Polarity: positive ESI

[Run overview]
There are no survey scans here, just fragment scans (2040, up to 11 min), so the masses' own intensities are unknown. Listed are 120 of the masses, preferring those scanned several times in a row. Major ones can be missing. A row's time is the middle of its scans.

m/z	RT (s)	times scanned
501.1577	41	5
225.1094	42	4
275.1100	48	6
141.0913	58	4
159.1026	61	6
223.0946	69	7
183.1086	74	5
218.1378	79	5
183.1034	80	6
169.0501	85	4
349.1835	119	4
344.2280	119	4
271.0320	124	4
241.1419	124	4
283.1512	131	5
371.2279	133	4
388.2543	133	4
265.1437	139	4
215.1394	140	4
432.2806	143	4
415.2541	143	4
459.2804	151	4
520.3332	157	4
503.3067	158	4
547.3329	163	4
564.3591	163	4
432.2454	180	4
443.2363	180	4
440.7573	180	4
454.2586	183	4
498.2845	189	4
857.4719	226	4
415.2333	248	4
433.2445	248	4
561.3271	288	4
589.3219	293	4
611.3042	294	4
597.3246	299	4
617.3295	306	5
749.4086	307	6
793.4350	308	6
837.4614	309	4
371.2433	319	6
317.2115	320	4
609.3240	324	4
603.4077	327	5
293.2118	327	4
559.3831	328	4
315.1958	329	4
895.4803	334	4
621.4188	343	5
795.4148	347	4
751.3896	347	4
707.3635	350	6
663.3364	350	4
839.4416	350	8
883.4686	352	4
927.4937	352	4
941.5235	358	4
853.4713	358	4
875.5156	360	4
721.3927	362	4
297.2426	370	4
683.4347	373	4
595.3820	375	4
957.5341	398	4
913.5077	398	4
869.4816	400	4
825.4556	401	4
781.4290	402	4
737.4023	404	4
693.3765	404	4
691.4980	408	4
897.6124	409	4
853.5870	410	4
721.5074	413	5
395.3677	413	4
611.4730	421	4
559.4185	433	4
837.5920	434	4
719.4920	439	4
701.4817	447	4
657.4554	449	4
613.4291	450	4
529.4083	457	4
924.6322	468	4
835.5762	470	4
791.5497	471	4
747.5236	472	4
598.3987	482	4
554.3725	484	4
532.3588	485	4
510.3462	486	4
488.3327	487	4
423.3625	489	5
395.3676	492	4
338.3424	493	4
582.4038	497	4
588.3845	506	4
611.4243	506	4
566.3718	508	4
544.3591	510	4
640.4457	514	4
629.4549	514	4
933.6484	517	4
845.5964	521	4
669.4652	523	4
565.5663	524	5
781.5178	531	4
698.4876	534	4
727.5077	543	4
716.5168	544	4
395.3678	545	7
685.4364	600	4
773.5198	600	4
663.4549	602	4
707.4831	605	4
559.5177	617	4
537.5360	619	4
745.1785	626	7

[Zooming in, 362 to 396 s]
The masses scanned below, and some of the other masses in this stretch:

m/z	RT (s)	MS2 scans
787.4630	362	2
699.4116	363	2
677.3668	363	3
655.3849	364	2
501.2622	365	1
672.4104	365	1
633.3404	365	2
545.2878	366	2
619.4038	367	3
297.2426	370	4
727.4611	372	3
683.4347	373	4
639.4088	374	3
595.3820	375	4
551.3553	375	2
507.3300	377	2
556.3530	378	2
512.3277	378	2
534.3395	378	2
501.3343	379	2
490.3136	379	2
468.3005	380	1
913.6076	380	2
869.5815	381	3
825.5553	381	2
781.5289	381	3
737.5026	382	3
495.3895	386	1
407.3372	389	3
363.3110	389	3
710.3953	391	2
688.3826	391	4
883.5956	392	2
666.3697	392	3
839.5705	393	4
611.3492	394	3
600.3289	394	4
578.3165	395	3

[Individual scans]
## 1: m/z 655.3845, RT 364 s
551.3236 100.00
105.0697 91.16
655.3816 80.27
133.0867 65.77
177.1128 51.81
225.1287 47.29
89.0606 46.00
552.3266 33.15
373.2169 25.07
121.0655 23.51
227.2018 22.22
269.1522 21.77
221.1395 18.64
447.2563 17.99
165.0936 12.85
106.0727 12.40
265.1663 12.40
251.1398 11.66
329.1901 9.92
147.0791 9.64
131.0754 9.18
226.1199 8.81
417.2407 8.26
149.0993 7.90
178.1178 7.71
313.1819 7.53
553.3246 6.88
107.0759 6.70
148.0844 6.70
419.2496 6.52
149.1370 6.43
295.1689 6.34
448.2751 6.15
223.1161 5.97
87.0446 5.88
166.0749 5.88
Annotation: By mass alone: 105.0697 C8H9+, 87.0446 C4H7O2+.

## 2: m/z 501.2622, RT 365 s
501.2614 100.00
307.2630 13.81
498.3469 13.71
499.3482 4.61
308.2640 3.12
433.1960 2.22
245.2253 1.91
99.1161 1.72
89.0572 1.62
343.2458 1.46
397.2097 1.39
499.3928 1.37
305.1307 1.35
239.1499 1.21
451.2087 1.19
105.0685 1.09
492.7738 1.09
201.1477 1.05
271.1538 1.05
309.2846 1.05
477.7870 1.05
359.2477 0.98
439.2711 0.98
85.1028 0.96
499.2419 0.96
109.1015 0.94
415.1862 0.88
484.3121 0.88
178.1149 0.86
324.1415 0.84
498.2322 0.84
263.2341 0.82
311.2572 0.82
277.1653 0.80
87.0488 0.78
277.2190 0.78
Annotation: By mass alone: 109.1015 C8H13+, 99.1161 C7H15+.

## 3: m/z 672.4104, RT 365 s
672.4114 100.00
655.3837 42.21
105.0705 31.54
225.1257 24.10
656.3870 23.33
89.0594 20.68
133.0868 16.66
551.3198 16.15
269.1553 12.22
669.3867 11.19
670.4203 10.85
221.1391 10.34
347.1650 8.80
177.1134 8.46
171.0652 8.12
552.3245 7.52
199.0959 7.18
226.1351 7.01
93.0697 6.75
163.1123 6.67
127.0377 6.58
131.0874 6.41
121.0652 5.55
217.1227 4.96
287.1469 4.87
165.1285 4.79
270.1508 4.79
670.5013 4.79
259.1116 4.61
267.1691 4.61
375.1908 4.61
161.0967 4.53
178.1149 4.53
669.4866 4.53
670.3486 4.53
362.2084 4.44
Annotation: Mass differences fit NH3 to 655.3837. By mass alone: 121.0652 C8H9O+, 93.0697 C7H9+, 89.0594 C4H9O2+.

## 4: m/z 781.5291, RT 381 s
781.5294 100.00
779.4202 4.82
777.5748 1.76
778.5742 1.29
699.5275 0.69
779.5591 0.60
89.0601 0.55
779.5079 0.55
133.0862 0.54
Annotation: Best ion formula, uncertain: C38H78NaO14+. This ion alone may not settle the call.

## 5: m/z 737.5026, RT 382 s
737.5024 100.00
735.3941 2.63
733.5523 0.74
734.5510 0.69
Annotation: Composition C36H74NaO13+; not identified further. This ion alone may not settle the call.

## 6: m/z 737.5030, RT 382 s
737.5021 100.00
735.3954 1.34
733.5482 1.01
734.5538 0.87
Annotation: Best ion formula, uncertain: C36H74NaO13+. A better scan would help confirm this.

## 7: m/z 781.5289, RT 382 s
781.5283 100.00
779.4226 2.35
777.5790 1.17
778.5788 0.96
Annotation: Best ion formula, uncertain: C38H78NaO14+. This ion alone may not settle the call.

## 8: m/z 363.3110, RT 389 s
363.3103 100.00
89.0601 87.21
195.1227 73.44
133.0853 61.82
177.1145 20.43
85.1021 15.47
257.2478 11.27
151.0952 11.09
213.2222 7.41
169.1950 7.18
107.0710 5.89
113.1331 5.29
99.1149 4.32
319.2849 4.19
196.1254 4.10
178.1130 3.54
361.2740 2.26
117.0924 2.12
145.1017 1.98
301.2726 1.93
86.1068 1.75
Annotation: [M+H]+ of C20H42O5; a weak lead is 3,6,9,12-Tetraoxatetracosan-1-ol, CCCCCCCCCCCCOCCOCCOCCOCCO or something close to it. Likely class: Organooxygen compounds.
Fragment ions:
- 363.3103: C20H43O5+ precursor
- 319.2849: C18H39O4+ loss of C2H4O
- 257.2478: C16H33O2+
- 195.1227: C8H19O5+
- 169.1950: C12H25+
- 113.1331: C8H17+
- 107.0710: C4H11O3+
Ranked candidates for C20H42O5 [M+H]+:
- 3,6,9,12-Tetraoxatetracosan-1-ol, CCCCCCCCCCCCOCCOCCOCCOCCO, p=0.41
- not listed, p=0.59

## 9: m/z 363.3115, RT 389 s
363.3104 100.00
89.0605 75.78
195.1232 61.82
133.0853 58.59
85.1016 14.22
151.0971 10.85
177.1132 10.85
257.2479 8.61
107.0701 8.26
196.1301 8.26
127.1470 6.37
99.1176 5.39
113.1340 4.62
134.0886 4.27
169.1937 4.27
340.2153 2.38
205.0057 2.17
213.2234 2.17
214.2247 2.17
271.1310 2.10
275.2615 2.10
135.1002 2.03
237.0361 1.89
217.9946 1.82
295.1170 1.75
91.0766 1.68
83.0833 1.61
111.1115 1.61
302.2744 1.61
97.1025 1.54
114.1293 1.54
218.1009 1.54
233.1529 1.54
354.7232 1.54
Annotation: [M+H]+ of C20H42O5; a weak lead is 3,6,9,12-Tetraoxatetracosan-1-ol, CCCCCCCCCCCCOCCOCCOCCOCCO or something close to it. A better scan would help confirm this.
Fragment ions:
- 363.3104: C20H43O5+ precursor
- 257.2479: C16H33O2+
- 195.1232: C8H19O5+
- 151.0971: C6H15O4+
- 127.1470: C9H19+
- 107.0701: C4H11O3+
- 99.1176: C7H15+
- 85.1016: C6H13+
Ranked candidates for C20H42O5 [M+H]+:
- 3,6,9,12-Tetraoxatetracosan-1-ol, CCCCCCCCCCCCOCCOCCOCCOCCO, p=0.34
- 2-[2-[2-[2-(2-methylundecoxy)ethoxy]ethoxy]ethoxy]ethanol, CCCCCCCCCC(C)COCCOCCOCCOCCO, p=0.03
- not listed, p=0.63

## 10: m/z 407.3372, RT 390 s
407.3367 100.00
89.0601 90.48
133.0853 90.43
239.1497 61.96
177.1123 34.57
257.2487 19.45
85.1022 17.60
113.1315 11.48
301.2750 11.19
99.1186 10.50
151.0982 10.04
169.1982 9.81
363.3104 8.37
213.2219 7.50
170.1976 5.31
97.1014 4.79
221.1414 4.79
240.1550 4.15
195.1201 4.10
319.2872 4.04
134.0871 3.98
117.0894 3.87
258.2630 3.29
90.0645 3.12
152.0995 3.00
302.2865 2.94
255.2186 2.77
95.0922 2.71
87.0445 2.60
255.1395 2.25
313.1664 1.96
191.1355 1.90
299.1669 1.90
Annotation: [M+H]+ of C22H46O6; a weak lead is Laureth-5, CCCCCCCCCCCCOCCOCCOCCOCCOCCO or something close to it. A better scan would help confirm this.
Fragment ions:
- 407.3367: C22H47O6+ precursor
- 363.3104: C20H43O5+ loss of C2H4O
- 113.1315: C8H17+
- 97.1014: C7H13+
Ranked candidates for C22H46O6 [M+H]+:
- Laureth-5, CCCCCCCCCCCCOCCOCCOCCOCCOCCO, p=0.30
- CCCCCCCC(C)CCCOCCOCCOCCOCCOCCO, p=0.12
- CCCCCCC(C)CCCCOCCOCCOCCOCCOCCO, p=0.04
- CCCCCCCCCCC(C)OCCOCCOCCOCCOCCO, p=0.03
- not listed, p=0.51

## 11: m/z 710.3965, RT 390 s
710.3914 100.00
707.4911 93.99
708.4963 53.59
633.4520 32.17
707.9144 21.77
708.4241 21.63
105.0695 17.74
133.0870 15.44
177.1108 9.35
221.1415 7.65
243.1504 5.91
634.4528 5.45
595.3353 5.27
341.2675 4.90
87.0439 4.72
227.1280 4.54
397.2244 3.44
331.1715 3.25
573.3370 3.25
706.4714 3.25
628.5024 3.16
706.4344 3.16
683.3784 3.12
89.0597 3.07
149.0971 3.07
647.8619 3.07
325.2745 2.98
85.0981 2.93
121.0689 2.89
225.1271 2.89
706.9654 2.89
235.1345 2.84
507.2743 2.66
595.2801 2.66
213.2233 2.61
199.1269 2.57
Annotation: By mass alone: 105.0695 C8H9+, 87.0439 C4H7O2+.

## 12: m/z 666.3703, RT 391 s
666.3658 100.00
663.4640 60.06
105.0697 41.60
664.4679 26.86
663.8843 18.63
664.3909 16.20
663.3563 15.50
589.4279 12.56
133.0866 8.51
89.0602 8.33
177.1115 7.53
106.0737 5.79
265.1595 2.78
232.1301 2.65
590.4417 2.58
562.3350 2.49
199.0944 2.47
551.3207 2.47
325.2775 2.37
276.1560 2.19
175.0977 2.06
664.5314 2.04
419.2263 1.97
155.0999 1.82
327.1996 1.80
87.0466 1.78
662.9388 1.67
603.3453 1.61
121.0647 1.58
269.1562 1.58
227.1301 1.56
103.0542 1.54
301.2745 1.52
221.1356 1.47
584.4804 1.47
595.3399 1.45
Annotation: By mass alone: 105.0697 C8H9+, 89.0602 C4H9O2+.

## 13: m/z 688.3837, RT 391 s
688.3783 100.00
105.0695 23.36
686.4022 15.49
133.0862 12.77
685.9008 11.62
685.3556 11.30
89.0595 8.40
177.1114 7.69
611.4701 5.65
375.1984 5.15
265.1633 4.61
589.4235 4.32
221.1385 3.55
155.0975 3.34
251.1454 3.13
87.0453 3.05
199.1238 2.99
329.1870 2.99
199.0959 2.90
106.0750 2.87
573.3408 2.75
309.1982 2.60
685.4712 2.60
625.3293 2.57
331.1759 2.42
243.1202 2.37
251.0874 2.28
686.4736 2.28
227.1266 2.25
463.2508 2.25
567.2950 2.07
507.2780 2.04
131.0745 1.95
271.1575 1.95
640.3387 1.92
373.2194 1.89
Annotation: By mass alone: 105.0695 C8H9+, 89.0595 C4H9O2+.

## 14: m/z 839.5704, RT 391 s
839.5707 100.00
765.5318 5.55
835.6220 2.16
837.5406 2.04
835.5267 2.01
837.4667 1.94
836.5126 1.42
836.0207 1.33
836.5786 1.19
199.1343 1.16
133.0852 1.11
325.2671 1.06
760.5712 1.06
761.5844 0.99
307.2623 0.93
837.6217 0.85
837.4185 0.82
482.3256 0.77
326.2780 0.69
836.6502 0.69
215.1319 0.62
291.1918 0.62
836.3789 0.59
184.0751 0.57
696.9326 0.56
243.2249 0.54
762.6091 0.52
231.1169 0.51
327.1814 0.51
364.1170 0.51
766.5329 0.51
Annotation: Best ion formula, uncertain: C41H84NaO15+. This ion alone may not settle the call.

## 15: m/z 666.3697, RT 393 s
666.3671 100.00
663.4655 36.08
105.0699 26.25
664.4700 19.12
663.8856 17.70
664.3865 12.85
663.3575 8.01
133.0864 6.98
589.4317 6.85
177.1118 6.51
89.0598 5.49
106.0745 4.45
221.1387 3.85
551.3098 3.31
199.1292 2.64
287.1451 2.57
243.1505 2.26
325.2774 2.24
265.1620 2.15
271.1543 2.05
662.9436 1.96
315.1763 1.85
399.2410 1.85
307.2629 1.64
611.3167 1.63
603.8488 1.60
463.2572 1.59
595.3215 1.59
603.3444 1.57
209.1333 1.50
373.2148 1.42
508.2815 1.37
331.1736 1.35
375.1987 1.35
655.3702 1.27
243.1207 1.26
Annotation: By mass alone: 105.0699 C8H9+, 89.0598 C4H9O2+.

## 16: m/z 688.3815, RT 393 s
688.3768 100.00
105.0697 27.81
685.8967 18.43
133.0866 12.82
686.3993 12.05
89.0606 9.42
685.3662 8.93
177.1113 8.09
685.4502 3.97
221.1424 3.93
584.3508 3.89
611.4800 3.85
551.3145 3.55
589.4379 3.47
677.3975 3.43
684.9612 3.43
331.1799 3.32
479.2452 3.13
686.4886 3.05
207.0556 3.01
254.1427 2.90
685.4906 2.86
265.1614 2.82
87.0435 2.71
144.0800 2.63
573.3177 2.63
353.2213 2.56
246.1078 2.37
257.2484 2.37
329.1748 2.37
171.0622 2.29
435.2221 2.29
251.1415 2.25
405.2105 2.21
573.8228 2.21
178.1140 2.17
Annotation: By mass alone: 144.0800 C10H10N+, 105.0697 C8H9+, 87.0435 C4H7O2+.

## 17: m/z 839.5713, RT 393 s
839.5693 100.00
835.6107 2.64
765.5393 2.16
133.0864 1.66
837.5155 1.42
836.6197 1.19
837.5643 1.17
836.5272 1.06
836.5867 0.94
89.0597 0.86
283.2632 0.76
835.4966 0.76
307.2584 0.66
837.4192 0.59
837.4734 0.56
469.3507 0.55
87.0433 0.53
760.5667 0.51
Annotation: Best ion formula, uncertain: C41H84NaO15+. This ion alone may not settle the call.

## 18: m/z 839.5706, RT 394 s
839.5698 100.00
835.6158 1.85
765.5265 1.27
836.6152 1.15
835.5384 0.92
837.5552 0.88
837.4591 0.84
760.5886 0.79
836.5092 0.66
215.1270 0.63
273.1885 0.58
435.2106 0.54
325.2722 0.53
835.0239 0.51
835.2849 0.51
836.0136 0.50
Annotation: Best ion formula, uncertain: C41H84NaO15+. This ion alone may not settle the call.

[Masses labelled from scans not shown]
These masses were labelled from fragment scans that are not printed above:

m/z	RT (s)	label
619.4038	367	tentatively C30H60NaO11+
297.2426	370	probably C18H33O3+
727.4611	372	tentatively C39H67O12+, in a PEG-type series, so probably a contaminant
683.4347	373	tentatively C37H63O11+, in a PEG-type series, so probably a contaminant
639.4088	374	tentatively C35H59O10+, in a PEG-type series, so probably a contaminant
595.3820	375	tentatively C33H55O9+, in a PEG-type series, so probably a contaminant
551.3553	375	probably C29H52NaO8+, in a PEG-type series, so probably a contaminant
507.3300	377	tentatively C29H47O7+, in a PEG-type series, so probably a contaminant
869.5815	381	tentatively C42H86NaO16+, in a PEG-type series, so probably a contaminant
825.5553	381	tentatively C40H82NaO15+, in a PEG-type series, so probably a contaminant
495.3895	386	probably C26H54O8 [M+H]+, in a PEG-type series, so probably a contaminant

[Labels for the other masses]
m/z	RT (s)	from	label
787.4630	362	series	likely a PEG-type polymer or detergent, one of a series 44.026 Da apart in neutral mass
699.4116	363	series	likely a PEG-type polymer or detergent, one of a series 44.026 Da apart in neutral mass
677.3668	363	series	likely a PEG-type polymer or detergent, one of a series 44.026 Da apart in neutral mass
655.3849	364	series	likely a PEG-type polymer or detergent, one of a series 44.026 Da apart in neutral mass
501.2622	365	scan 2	unassigned
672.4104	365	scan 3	unassigned
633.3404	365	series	likely a PEG-type polymer or detergent, one of a series 44.026 Da apart in neutral mass
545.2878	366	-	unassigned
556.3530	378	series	likely a PEG-type polymer or detergent, one of a series 44.026 Da apart in neutral mass
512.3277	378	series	likely a PEG-type polymer or detergent, one of a series 44.026 Da apart in neutral mass
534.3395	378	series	likely a PEG-type polymer or detergent, one of a series 44.026 Da apart in neutral mass
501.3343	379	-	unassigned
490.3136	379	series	likely a PEG-type polymer or detergent, one of a series 44.026 Da apart in neutral mass
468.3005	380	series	likely a PEG-type polymer or detergent, one of a series 44.026 Da apart in neutral mass
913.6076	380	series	likely a PEG-type polymer or detergent, one of a series 44.026 Da apart in neutral mass
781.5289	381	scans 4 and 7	tentatively C38H78NaO14+, in a PEG-type series, so probably a contaminant
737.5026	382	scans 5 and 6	probably C36H74NaO13+, in a PEG-type series, so probably a contaminant
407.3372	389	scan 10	tentatively Laureth-5 or an isomer, C22H46O6 [M+H]+, usually a lab contaminant
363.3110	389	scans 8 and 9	tentatively 3,6,9,12-Tetraoxatetracosan-1-ol or an isomer, C20H42O5 [M+H]+, usually a lab contaminant
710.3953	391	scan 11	unassigned
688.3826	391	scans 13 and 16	unassigned
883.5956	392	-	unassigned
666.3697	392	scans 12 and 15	unassigned
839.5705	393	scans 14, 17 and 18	tentatively C41H84NaO15+
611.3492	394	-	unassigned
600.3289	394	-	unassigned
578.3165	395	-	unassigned